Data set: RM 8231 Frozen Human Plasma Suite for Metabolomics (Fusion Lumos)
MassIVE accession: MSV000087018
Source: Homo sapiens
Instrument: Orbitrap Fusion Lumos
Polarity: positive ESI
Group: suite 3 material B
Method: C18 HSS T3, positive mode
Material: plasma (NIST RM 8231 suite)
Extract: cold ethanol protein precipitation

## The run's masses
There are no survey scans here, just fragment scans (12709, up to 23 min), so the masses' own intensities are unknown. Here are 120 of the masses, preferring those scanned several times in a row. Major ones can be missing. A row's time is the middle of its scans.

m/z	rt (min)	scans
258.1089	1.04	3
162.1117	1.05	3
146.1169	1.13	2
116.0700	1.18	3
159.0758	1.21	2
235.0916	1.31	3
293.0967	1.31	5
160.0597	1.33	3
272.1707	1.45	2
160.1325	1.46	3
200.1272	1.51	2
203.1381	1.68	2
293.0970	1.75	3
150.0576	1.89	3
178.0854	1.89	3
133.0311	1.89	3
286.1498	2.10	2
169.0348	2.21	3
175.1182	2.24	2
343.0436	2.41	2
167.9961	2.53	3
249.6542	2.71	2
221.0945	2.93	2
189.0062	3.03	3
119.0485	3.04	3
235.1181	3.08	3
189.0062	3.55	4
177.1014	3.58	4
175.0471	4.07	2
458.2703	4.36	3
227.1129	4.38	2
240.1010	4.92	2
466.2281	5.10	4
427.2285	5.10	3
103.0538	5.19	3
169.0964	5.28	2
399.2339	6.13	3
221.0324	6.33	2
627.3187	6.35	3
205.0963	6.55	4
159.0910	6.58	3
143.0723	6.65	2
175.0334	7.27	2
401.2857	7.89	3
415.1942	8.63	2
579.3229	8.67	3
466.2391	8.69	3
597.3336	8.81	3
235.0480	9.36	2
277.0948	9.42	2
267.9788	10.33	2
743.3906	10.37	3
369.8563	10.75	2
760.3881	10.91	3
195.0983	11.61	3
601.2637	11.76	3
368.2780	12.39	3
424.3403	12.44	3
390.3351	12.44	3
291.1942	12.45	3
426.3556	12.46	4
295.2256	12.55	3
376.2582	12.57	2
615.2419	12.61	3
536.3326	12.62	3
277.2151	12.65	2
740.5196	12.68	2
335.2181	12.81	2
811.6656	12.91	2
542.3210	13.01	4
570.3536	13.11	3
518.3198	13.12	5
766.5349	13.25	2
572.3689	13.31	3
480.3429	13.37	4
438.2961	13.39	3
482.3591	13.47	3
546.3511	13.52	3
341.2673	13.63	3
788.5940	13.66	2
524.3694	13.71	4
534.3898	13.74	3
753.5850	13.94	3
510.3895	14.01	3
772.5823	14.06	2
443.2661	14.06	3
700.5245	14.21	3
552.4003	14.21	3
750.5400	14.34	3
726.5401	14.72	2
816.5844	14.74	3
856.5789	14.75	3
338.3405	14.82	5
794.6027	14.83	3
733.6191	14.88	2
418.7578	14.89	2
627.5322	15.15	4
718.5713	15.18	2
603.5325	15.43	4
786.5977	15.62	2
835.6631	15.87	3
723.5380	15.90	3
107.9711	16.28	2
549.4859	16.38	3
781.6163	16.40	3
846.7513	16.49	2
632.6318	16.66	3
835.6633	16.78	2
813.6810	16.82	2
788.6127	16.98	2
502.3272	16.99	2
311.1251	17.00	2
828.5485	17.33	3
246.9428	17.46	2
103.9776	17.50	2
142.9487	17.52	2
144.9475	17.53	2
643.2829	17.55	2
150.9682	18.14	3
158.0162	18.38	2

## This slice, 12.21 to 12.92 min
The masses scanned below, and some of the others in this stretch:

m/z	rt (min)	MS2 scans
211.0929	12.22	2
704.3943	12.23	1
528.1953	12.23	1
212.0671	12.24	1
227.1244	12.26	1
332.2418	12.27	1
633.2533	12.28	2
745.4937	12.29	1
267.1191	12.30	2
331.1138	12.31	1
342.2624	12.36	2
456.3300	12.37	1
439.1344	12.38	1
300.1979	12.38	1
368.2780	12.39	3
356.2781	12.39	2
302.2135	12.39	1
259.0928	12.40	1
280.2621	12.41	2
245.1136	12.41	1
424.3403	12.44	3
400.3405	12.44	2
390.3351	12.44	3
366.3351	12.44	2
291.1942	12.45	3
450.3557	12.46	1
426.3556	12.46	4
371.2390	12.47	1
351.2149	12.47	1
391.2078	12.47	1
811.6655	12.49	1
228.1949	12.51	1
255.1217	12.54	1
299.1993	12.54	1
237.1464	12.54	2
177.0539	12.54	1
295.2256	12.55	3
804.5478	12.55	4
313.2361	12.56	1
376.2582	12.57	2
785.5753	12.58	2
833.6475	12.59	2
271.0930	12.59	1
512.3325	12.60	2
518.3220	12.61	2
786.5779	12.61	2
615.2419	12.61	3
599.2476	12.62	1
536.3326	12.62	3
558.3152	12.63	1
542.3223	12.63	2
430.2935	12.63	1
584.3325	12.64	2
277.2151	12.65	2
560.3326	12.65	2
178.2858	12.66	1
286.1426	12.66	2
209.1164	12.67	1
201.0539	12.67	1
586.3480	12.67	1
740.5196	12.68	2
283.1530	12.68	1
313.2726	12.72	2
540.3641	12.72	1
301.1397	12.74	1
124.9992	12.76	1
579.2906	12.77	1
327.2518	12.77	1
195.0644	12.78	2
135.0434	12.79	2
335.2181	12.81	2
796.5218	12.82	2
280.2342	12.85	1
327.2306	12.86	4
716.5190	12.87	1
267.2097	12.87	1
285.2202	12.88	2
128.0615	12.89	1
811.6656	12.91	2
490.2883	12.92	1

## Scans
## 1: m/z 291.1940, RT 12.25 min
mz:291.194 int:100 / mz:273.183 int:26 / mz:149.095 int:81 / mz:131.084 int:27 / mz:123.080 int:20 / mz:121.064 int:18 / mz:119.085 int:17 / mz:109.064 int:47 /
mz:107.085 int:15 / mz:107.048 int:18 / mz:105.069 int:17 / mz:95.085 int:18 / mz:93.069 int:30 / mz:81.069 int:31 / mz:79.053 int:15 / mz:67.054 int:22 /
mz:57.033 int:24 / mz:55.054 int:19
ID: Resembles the [M+H-H2O]+ spectrum of FA 18:3;O2 (m/z 293.2111); the precursor differs by -H2. Ion formula C18H27O3+. Treat the relationship as a lead only.
Peaks:
  m/z 291.194 C18H27O3+ (precursor)
  m/z 273.183 C18H25O2+ (loss of H2O)
  m/z 149.095 C10H13O+
  m/z 131.084 C10H11+
  m/z 123.080 C8H11O+
  m/z 121.064 C8H9O+
  m/z 119.085 C9H11+
  m/z 109.064 C7H9O+
  m/z 107.085 C8H11+
  m/z 107.048 C7H7O+
  m/z 105.069 C8H9+
  m/z 95.085 C7H11+
  m/z 93.069 C7H9+
  m/z 81.069 C6H9+
  m/z 79.053 C6H7+
  m/z 67.054 C5H7+
  m/z 57.033 C3H5O+
  m/z 55.054 C4H7+

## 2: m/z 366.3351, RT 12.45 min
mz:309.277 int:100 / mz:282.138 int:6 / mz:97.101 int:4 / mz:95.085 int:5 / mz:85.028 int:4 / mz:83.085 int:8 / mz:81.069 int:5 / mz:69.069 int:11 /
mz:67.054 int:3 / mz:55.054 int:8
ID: Ion formula C23H44NO2+; adduct and structure open. (p = 1.00).
Peaks:
  m/z 309.277 C20H37O2+ (loss of C3H7N)
  m/z 97.101 C7H13+
  m/z 95.085 C7H11+
  m/z 85.028 C4H5O2+
  m/z 83.085 C6H11+
  m/z 81.069 C6H9+
  m/z 69.069 C5H9+
  m/z 55.054 C4H7+

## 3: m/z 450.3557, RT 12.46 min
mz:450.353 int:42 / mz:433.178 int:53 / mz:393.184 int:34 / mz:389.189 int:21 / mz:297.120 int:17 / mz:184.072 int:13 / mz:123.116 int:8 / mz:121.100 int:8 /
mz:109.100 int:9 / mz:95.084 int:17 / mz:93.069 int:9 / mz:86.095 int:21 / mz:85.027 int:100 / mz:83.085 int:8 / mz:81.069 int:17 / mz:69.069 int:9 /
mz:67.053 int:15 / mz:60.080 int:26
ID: Ion formula C27H48NO4+; adduct and structure open. (p = 0.99).
Peaks:
  m/z 450.353 C27H48NO4+ (precursor)
  m/z 123.116 C9H15+
  m/z 121.100 C9H13+
  m/z 109.100 C8H13+
  m/z 95.084 C7H11+
  m/z 93.069 C7H9+
  m/z 86.095 C5H12N+
  m/z 85.027 C4H5O2+
  m/z 83.085 C6H11+
  m/z 81.069 C6H9+
  m/z 69.069 C5H9+
  m/z 67.053 C5H7+
  m/z 60.080 C3H10N+

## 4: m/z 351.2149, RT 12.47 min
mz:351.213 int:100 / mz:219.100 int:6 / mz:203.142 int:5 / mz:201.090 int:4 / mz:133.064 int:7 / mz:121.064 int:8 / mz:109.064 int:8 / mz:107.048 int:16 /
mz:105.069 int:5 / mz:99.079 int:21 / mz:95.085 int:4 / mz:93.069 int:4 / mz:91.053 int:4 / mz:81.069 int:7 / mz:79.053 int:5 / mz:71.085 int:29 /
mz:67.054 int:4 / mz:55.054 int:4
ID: Ion formula C20H31O5+; adduct and structure open. (p = 1.00).
Peaks:
  m/z 351.213 C20H31O5+ (precursor)
  m/z 219.100 C13H15O3+
  m/z 203.142 C14H19O+
  m/z 133.064 C9H9O+
  m/z 121.064 C8H9O+
  m/z 109.064 C7H9O+
  m/z 107.048 C7H7O+
  m/z 105.069 C8H9+
  m/z 99.079 C6H11O+
  m/z 95.085 C7H11+
  m/z 93.069 C7H9+
  m/z 91.053 C7H7+
  m/z 81.069 C6H9+
  m/z 79.053 C6H7+
  m/z 71.085 C5H11+
  m/z 67.054 C5H7+
  m/z 55.054 C4H7+

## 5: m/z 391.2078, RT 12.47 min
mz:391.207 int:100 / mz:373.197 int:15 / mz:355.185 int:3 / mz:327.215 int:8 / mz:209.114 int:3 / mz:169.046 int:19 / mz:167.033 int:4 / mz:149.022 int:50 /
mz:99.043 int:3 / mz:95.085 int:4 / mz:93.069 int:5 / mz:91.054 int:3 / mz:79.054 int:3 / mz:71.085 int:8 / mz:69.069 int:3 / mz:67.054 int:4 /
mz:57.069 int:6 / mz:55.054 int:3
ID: Ion C20H32NaO6+, likely [M+Na]+ of C20H32O6; structure open. (p = 0.99).
Peaks:
  m/z 391.207 C20H32NaO6+ (precursor)
  m/z 373.197 C20H30NaO5+ (loss of H2O)
  m/z 169.046 C6H10NaO4+
  m/z 167.033 C8H7O4+
  m/z 149.022 C8H5O3+
  m/z 99.043 C5H7O2+
  m/z 95.085 C7H11+
  m/z 93.069 C7H9+
  m/z 91.054 C7H7+
  m/z 79.054 C6H7+
  m/z 71.085 C5H11+
  m/z 69.069 C5H9+
  m/z 67.054 C5H7+
  m/z 57.069 C4H9+
  m/z 55.054 C4H7+

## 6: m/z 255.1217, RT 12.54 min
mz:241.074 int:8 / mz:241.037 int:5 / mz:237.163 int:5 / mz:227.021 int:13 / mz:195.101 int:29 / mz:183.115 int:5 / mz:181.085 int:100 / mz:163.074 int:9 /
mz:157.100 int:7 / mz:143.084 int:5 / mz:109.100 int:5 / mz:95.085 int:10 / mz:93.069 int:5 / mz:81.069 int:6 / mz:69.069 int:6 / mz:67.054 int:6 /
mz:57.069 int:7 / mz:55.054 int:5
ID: Ion formula C13H19O5+; adduct and structure open. (p = 0.96).
Peaks:
  m/z 195.101 C11H15O3+ (loss of C2H4O2)
  m/z 181.085 C10H13O3+ (loss of C3H6O2)
  m/z 163.074 C10H11O2+ (loss of C3H8O3)
  m/z 157.100 C12H13+
  m/z 143.084 C11H11+
  m/z 109.100 C8H13+
  m/z 95.085 C7H11+
  m/z 93.069 C7H9+
  m/z 81.069 C6H9+
  m/z 69.069 C5H9+
  m/z 67.054 C5H7+
  m/z 57.069 C4H9+
  m/z 55.054 C4H7+

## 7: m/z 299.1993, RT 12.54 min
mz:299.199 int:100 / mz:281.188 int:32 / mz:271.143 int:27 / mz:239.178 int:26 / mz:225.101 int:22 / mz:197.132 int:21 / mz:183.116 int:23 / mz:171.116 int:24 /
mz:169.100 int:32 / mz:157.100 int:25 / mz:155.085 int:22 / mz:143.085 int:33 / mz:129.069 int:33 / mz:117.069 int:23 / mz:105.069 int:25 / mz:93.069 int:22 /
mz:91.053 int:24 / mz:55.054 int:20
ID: Ion formula C20H27O2+; adduct and structure open. (p = 1.00).
Peaks:
  m/z 299.199 C20H27O2+ (precursor)
  m/z 281.188 C20H25O+ (loss of H2O)
  m/z 239.178 C18H23+ (loss of C2H4O2)
  m/z 197.132 C15H17+
  m/z 183.116 C14H15+
  m/z 171.116 C13H15+
  m/z 169.100 C13H13+
  m/z 157.100 C12H13+
  m/z 155.085 C12H11+
  m/z 143.085 C11H11+
  m/z 129.069 C10H9+
  m/z 117.069 C9H9+
  m/z 105.069 C8H9+
  m/z 93.069 C7H9+
  m/z 91.053 C7H7+
  m/z 55.054 C4H7+

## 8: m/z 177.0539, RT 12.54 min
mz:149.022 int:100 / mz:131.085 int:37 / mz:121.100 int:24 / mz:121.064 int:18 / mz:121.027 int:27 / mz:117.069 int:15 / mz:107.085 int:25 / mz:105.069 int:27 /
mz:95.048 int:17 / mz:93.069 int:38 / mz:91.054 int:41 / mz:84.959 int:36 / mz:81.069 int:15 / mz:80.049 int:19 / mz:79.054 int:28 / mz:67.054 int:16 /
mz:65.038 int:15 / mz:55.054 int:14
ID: Ion formula C10H9O3+; adduct and structure open. (p = 1.00).
Peaks:
  m/z 149.022 C8H5O3+ (loss of C2H4)
  m/z 121.064 C8H9O+ (loss of C2O2)
  m/z 121.027 C7H5O2+ (loss of C3H4O)
  m/z 105.069 C8H9+ (loss of C2O3)
  m/z 95.048 C6H7O+ (loss of C4H2O2)
  m/z 93.069 C7H9+ (loss of C3O3)
  m/z 91.054 C7H7+ (loss of C3H2O3)
  m/z 79.054 C6H7+ (loss of C4H2O3)
  m/z 65.038 C5H5+

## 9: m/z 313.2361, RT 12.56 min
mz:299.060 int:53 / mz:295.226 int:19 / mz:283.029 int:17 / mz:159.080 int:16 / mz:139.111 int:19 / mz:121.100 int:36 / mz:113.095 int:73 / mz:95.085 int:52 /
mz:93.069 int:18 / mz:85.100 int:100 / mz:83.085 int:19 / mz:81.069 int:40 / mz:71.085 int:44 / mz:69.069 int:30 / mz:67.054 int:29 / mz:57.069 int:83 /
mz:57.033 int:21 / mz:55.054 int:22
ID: Ion formula C18H33O4+; adduct and structure open. (p = 0.99).
Peaks:
  m/z 295.226 C18H31O3+ (loss of H2O)
  m/z 159.080 C11H11O+
  m/z 139.111 C9H15O+
  m/z 121.100 C9H13+
  m/z 113.095 C7H13O+
  m/z 95.085 C7H11+
  m/z 93.069 C7H9+
  m/z 85.100 C6H13+
  m/z 83.085 C6H11+
  m/z 81.069 C6H9+
  m/z 71.085 C5H11+
  m/z 69.069 C5H9+
  m/z 67.054 C5H7+
  m/z 57.069 C4H9+
  m/z 57.033 C3H5O+
  m/z 55.054 C4H7+
Possible structures for C18H32O4 [M+H]+ (probability):
  10,12-dioxooctadecanoic acid, CCCCCCC(=O)CC(=O)CCCCCCCCC(=O)O, p=13%
  something else, p=87%

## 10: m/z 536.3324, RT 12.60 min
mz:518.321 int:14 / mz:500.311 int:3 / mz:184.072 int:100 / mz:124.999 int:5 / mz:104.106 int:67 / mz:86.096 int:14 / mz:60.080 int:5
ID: A weak lead: LPC 18:2;O, C26H50NO8P, [M+H]+. (p = 0.95).
Peaks:
  m/z 518.321 C26H49NO7P+ (loss of H2O)
  m/z 184.072 C5H15NO4P+
  m/z 124.999 C2H6O4P+
  m/z 104.106 C5H14NO+
  m/z 86.096 C5H12N+
  m/z 60.080 C3H10N+

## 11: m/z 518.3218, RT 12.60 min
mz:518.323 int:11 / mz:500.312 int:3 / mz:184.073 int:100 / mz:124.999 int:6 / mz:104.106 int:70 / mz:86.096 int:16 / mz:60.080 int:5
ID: Appears at about the same time as scan 10, and together they fit one molecule, C26H50NO8P, as [M+H]+ there and [M+H-H2O]+ here. Without that clue: Ion formula probably C24H50NNaO7P+. Another ion of the same compound would help confirm this. (p = 0.77).
Peaks:
  m/z 518.323 C24H50NNaO7P+ (precursor)
  m/z 104.106 C5H14NO+
  m/z 86.096 C5H12N+
  m/z 60.080 C3H10N+

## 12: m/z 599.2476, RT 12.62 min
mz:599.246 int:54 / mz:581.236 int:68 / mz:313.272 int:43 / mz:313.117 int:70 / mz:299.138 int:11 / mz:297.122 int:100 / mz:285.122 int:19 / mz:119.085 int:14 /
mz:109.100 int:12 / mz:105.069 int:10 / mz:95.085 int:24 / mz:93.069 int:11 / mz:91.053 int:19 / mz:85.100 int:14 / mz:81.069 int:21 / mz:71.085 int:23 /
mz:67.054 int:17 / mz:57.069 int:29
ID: Ion C33H35N4O7+, likely [M+H]+ of C33H34N4O7; structure open. (p = 0.93).
Peaks:
  m/z 599.246 C33H35N4O7+ (precursor)
  m/z 581.236 C33H33N4O6+ (loss of H2O)
  m/z 313.117 C17H17N2O4+
  m/z 299.138 C17H19N2O3+
  m/z 297.122 C17H17N2O3+
  m/z 285.122 C16H17N2O3+
  m/z 119.085 C9H11+
  m/z 109.100 C8H13+
  m/z 105.069 C8H9+
  m/z 95.085 C7H11+
  m/z 93.069 C7H9+
  m/z 91.053 C7H7+
  m/z 85.100 C6H13+
  m/z 81.069 C6H9+
  m/z 71.085 C5H11+
  m/z 67.054 C5H7+
  m/z 57.069 C4H9+

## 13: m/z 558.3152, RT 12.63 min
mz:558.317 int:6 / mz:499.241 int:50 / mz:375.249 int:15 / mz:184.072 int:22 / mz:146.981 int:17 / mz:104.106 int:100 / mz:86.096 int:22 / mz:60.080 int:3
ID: Comes out with scan 10, and together they fit one molecule, C26H50NO8P, as [M+H]+ there and [M+Na]+ here. So this ion is probably C26H50NNaO8P+.
Peaks:
  m/z 558.317 C26H50NNaO8P+ (precursor)
  m/z 499.241 C23H41NaO8P+ (loss of C3H9N)
  m/z 375.249 C23H35O4+
  m/z 146.981 C2H5NaO4P+
  m/z 104.106 C5H14NO+
  m/z 86.096 C5H12N+

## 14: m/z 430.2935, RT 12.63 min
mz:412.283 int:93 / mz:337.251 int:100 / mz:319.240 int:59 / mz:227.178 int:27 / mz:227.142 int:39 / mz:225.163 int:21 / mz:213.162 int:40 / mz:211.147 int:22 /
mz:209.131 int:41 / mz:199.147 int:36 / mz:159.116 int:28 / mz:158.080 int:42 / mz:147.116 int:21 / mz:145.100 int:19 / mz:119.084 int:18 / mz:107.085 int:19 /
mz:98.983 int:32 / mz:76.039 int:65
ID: Level 2: glycocholic acid | C26H43NO6 | [M+H-2H2O]+ | CC(CCC(=O)NCC(=O)O)C1CCC2C3C(O)CC4CC(O)CCC4(C)C3CC(O)C12C.
Peaks:
  m/z 337.251 C24H33O+ (loss of C2H7NO3)
  m/z 319.240 C24H31+
  m/z 227.178 C17H23+
  m/z 227.142 C16H19O+
  m/z 225.163 C17H21+
  m/z 213.162 C16H21+
  m/z 211.147 C16H19+
  m/z 209.131 C16H17+
  m/z 199.147 C15H19+
  m/z 159.116 C12H15+
  m/z 158.080 C7H12NO3+ (piece *C(C)CCC(=O)NCC(=O)O)
  m/z 147.116 C11H15+
  m/z 145.100 C11H13+
  m/z 119.084 C9H11+
  m/z 107.085 C8H11+
  m/z 76.039 C2H6NO2+

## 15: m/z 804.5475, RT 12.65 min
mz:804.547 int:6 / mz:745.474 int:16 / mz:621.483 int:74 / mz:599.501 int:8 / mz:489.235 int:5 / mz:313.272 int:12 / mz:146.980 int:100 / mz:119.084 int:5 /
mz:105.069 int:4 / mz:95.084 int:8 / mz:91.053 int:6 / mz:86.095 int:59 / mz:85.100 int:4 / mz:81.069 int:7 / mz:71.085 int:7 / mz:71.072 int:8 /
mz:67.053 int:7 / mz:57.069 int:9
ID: Ion C44H80NNaO8P+, likely [M+Na]+ of C44H80NO8P; structure open. (p = 0.96).
Peaks:
  m/z 804.547 C44H80NNaO8P+ (precursor)
  m/z 745.474 C41H71NaO8P+ (loss of C3H9N)
  m/z 489.235 C25H39NaO6P+
  m/z 313.272 C19H37O3+
  m/z 146.980 C2H5NaO4P+
  m/z 119.084 C9H11+
  m/z 95.084 C7H11+
  m/z 91.053 C7H7+
  m/z 86.095 C5H12N+
  m/z 85.100 C6H13+
  m/z 81.069 C6H9+
  m/z 71.085 C5H11+
  m/z 67.053 C5H7+
  m/z 57.069 C4H9+

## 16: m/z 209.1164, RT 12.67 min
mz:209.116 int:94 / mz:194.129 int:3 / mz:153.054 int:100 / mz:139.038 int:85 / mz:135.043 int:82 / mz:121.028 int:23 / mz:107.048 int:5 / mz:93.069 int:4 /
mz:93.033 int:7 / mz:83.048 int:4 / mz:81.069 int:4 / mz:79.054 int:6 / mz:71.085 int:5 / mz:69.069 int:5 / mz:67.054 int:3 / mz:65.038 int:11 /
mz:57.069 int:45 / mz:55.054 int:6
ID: Ion formula C12H17O3+; adduct and structure open. (p = 0.99).
Peaks:
  m/z 209.116 C12H17O3+ (precursor)
  m/z 153.054 C8H9O3+ (loss of C4H8)
  m/z 139.038 C7H7O3+ (loss of C5H10)
  m/z 135.043 C8H7O2+ (loss of C4H10O)
  m/z 121.028 C7H5O2+ (loss of C5H12O)
  m/z 107.048 C7H7O+
  m/z 93.069 C7H9+
  m/z 93.033 C6H5O+
  m/z 83.048 C5H7O+
  m/z 79.054 C6H7+
  m/z 71.085 C5H11+
  m/z 69.069 C5H9+
  m/z 65.038 C5H5+
  m/z 57.069 C4H9+
  m/z 55.054 C4H7+

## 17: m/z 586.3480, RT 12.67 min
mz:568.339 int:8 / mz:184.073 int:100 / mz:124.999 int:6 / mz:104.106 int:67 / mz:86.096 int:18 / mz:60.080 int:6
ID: [M+H]+ of PC 22:4, C30H52NO8P. (p = 0.96).
Peaks:
  m/z 184.073 C5H15NO4P+
  m/z 124.999 C2H6O4P+
  m/z 104.106 C5H14NO+
  m/z 86.096 C5H12N+
  m/z 60.080 C3H10N+

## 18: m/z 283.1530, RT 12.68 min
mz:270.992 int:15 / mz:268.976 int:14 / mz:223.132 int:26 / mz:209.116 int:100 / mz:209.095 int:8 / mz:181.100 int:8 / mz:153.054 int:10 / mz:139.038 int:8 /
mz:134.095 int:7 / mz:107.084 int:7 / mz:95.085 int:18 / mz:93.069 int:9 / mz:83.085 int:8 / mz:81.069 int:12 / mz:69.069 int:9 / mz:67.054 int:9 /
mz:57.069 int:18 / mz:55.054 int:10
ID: Ion C15H23O5+, likely [M+H]+ of C15H22O5; structure open. (p = 0.92).
Peaks:
  m/z 223.132 C13H19O3+ (loss of C2H4O2)
  m/z 209.116 C12H17O3+ (loss of C3H6O2)
  m/z 181.100 C14H13+
  m/z 153.054 C8H9O3+
  m/z 139.038 C7H7O3+
  m/z 107.084 C8H11+
  m/z 95.085 C7H11+
  m/z 93.069 C7H9+
  m/z 83.085 C6H11+
  m/z 81.069 C6H9+
  m/z 69.069 C5H9+
  m/z 67.054 C5H7+
  m/z 57.069 C4H9+
  m/z 55.054 C4H7+
Possible structures for C15H22O5 [M+H]+ (probability):
  CCCCCc1cc(C(=O)OC)c(CCC(=O)OC)o1, p=16%
  something else, p=84%

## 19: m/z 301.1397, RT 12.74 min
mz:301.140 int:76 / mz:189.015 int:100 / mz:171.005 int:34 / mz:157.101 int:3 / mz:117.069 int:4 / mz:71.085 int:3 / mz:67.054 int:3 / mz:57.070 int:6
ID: Likely MEHP, CCCCC(CC)COC(=O)c1ccccc1C(=O)O or a close isomer (C16H22O4, [M+Na]+). (p = 0.75).
Peaks:
  m/z 301.140 C16H22NaO4+ (precursor)
  m/z 189.015 C8H6NaO4+
  m/z 57.070 C4H9+
Possible structures for C16H22O4 [M+Na]+ (probability):
  MEHP, CCCCC(CC)COC(=O)c1ccccc1C(=O)O, p=43%
  Octyl hydrogen phthalate, CCCCCCCCOC(=O)c1ccccc1C(=O)O, p=3%
  Dibutyl phthalate, CCCCOC(=O)c1ccccc1C(=O)OCCCC, p=3%
  something else, p=51%

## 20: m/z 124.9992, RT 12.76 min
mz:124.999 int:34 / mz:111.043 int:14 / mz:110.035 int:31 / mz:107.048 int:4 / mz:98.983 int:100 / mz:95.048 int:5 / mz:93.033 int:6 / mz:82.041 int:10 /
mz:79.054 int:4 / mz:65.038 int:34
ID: Ion formula probably C2H6O4P+. (p = 0.59).
Peaks:
  m/z 124.999 C2H6O4P+ (precursor)
  m/z 98.983 H4O4P+ (loss of C2H2)

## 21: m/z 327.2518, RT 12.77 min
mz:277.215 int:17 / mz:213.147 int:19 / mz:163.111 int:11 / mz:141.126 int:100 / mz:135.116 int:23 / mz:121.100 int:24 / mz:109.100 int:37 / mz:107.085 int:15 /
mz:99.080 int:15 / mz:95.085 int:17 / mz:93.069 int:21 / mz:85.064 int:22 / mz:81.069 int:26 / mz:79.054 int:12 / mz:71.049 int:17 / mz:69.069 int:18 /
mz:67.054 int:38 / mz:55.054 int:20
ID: Ion formula C19H35O4+; adduct and structure open. (p = 1.00).
Peaks:
  m/z 277.215 C18H29O2+
  m/z 213.147 C12H21O3+
  m/z 163.111 C11H15O+
  m/z 141.126 C9H17O+
  m/z 135.116 C10H15+
  m/z 121.100 C9H13+
  m/z 109.100 C8H13+
  m/z 107.085 C8H11+
  m/z 99.080 C6H11O+
  m/z 95.085 C7H11+
  m/z 93.069 C7H9+
  m/z 85.064 C5H9O+
  m/z 81.069 C6H9+
  m/z 79.054 C6H7+
  m/z 71.049 C4H7O+
  m/z 69.069 C5H9+
  m/z 67.054 C5H7+
  m/z 55.054 C4H7+

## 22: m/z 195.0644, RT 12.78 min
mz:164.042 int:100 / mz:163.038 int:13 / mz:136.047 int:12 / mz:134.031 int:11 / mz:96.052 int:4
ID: Ion formula C10H11O4+; adduct and structure open. Some main peaks are unassigned, so the spectrum may be mixed.

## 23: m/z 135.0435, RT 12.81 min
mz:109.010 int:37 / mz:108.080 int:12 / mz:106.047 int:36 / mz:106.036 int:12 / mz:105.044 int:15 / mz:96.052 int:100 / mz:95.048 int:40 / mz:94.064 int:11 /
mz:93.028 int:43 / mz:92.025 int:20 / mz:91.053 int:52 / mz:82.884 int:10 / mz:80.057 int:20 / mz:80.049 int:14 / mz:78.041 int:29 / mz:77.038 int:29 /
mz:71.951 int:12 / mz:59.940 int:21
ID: Ion formula probably C8H7O2+. May be an in-source fragment. Some main peaks are unassigned, so the spectrum may be mixed.

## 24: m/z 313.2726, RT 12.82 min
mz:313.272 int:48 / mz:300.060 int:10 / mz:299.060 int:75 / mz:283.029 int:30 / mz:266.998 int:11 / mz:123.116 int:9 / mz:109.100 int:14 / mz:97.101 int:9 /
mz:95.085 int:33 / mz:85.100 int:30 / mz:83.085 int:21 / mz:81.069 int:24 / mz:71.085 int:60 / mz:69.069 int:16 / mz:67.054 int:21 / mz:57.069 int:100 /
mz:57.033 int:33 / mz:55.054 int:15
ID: A weak lead: MG 16:0, C19H38O4, [M+H-H2O]+. (p = 0.63).
Peaks:
  m/z 313.272 C19H37O3+ (precursor)
  m/z 123.116 C9H15+
  m/z 109.100 C8H13+
  m/z 97.101 C7H13+
  m/z 95.085 C7H11+
  m/z 85.100 C6H13+
  m/z 83.085 C6H11+
  m/z 81.069 C6H9+
  m/z 71.085 C5H11+
  m/z 69.069 C5H9+
  m/z 67.054 C5H7+
  m/z 57.069 C4H9+
  m/z 57.033 C3H5O+
  m/z 55.054 C4H7+

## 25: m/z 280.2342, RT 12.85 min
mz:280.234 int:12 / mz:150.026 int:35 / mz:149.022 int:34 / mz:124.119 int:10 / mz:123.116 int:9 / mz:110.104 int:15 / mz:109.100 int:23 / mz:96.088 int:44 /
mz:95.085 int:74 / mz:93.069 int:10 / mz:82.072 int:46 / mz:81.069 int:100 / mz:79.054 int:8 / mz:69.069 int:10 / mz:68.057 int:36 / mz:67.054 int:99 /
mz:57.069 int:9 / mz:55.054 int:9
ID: Ion formula C18H31O2+; adduct and structure open. What was isolated is the M+1 isotope of that ion. (p = 0.98)

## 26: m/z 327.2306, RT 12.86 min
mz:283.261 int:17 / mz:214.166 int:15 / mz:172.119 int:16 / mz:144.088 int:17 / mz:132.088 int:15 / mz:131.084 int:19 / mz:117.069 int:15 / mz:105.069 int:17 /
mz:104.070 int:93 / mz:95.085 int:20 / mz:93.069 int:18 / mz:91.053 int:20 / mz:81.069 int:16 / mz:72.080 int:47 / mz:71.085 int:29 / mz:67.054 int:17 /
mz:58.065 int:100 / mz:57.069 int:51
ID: Ion formula probably C22H31O2+. This scan alone may not settle the call. Some main peaks are unassigned, so the spectrum may be mixed.

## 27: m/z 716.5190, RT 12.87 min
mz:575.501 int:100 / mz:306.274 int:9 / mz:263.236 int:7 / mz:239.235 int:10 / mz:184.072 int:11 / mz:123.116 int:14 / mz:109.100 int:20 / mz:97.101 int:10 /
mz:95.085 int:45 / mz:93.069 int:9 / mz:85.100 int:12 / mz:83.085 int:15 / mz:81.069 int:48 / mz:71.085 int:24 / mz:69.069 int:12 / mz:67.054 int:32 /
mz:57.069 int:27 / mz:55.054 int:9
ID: Ion formula C39H75NO8P+; adduct and structure open. (p = 1.00).
Peaks:
  m/z 575.501 C37H67O4+
  m/z 263.236 C18H31O+
  m/z 239.235 C16H31O+
  m/z 184.072 C5H15NO4P+
  m/z 123.116 C9H15+
  m/z 109.100 C8H13+
  m/z 97.101 C7H13+
  m/z 95.085 C7H11+
  m/z 93.069 C7H9+
  m/z 85.100 C6H13+
  m/z 83.085 C6H11+
  m/z 81.069 C6H9+
  m/z 71.085 C5H11+
  m/z 69.069 C5H9+
  m/z 67.054 C5H7+
  m/z 57.069 C4H9+
  m/z 55.054 C4H7+

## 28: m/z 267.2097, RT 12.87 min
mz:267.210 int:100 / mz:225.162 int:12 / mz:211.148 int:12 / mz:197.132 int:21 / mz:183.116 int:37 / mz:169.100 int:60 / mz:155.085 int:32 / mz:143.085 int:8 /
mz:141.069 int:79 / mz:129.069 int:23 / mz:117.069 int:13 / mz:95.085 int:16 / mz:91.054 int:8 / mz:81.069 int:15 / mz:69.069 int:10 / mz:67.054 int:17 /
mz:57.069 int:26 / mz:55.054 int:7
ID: Ion formula C20H27+; adduct and structure open. (p = 0.98).
Peaks:
  m/z 267.210 C20H27+ (precursor)
  m/z 225.162 C17H21+ (loss of C3H6)
  m/z 197.132 C15H17+ (loss of C5H10)
  m/z 183.116 C14H15+ (loss of C6H12)
  m/z 169.100 C13H13+ (loss of C7H14)
  m/z 155.085 C12H11+
  m/z 143.085 C11H11+
  m/z 141.069 C11H9+
  m/z 129.069 C10H9+
  m/z 117.069 C9H9+
  m/z 95.085 C7H11+
  m/z 91.054 C7H7+
  m/z 81.069 C6H9+
  m/z 69.069 C5H9+
  m/z 67.054 C5H7+
  m/z 57.069 C4H9+
  m/z 55.054 C4H7+

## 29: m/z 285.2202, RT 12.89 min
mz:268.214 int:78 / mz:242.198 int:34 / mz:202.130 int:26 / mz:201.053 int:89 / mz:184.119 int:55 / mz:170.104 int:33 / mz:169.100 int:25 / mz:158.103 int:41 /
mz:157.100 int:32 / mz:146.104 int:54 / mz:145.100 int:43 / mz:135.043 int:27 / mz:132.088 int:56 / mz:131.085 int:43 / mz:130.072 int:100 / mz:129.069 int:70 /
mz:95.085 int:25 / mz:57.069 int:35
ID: Ion formula C20H29O+; adduct and structure open. This scan alone may not settle the call. Some main peaks are unassigned, so the spectrum may be mixed.

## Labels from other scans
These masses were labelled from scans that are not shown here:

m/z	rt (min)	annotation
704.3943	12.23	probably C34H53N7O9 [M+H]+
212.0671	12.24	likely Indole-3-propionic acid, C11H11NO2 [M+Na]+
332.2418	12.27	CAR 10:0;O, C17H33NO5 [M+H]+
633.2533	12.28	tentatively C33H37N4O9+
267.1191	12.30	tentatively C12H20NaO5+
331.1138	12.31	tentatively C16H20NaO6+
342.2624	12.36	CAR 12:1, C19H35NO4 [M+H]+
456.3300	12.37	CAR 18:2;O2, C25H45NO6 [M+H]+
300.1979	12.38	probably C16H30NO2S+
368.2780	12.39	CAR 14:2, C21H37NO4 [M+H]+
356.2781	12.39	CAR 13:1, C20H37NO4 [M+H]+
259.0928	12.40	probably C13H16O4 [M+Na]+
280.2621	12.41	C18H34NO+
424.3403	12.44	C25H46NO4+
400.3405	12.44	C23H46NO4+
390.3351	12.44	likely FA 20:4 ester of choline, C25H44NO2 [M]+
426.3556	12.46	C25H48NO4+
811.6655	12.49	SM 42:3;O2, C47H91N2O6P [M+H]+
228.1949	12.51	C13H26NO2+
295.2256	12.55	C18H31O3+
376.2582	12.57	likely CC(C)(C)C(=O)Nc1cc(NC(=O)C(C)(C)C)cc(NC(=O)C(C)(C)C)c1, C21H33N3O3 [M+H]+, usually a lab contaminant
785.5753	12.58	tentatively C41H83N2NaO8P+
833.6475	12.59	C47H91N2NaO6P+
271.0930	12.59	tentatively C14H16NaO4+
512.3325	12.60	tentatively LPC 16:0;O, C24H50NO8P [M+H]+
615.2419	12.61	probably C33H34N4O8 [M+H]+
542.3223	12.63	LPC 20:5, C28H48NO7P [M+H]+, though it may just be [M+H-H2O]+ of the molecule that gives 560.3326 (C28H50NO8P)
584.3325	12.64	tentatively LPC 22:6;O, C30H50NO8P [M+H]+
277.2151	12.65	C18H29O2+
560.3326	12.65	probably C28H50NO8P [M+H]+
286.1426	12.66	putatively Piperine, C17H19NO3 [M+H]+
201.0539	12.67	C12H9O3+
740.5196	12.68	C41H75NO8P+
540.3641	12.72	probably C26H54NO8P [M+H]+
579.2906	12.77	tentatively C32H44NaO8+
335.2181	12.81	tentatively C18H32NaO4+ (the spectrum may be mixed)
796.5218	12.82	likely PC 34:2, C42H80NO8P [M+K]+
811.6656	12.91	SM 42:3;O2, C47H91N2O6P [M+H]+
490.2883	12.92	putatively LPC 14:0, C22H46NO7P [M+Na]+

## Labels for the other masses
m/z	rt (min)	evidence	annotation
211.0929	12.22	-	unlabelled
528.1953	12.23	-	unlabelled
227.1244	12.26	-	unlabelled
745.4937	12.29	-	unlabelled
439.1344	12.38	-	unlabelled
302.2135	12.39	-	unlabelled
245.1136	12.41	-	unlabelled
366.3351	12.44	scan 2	C23H44NO2+
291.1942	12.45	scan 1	C18H27O3+
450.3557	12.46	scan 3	C27H48NO4+
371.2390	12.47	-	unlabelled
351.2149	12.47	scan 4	C20H31O5+
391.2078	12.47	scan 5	probably C20H32O6 [M+Na]+
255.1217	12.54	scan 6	C13H19O5+
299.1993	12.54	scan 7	C20H27O2+
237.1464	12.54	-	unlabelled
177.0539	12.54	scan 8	C10H9O3+
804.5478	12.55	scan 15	probably C44H80NO8P [M+Na]+
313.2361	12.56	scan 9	C18H33O4+
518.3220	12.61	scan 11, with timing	tentatively C24H50NNaO7P+, though it may just be [M+H-H2O]+ of the molecule that gives 536.3326 (tentatively LPC 18:2;O)
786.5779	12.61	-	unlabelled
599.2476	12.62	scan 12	probably C33H34N4O7 [M+H]+
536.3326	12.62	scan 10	tentatively LPC 18:2;O, C26H50NO8P [M+H]+
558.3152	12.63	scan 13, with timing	probably [M+Na]+ of the molecule that gives 536.3326 (tentatively LPC 18:2;O)
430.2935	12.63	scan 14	putatively glycocholic acid, C26H43NO6 [M+H-2H2O]+
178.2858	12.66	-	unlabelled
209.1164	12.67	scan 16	C12H17O3+
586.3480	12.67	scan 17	PC 22:4, C30H52NO8P [M+H]+
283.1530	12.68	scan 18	probably C15H22O5 [M+H]+
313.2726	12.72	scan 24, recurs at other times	tentatively MG 16:0, C19H38O4 [M+H-H2O]+ (perhaps background, or a peak's tail)
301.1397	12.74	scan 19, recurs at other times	likely MEHP or an isomer, C16H22O4 [M+Na]+, usually a lab contaminant (perhaps background, or a peak's tail)
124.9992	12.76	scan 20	tentatively C2H6O4P+
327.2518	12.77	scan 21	C19H35O4+
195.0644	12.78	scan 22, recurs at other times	probably C10H11O4+ (the spectrum may be mixed) (perhaps background, or a peak's tail)
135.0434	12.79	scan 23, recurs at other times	tentatively C8H7O2+ (the spectrum may be mixed) (perhaps background, or a peak's tail)
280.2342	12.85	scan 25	perhaps an isotope peak of C18H31O2+
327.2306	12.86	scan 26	tentatively C22H31O2+ (the spectrum may be mixed)
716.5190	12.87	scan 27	C39H75NO8P+
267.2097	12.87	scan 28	C20H27+
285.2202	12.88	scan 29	probably C20H29O+ (the spectrum may be mixed)
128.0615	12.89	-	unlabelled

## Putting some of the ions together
- At 12.62 min, 2 masses probably come from one molecule, tentatively LPC 18:2;O (C26H50NO8P): 536.3326 [M+H]+ and 558.3152 [M+Na]+.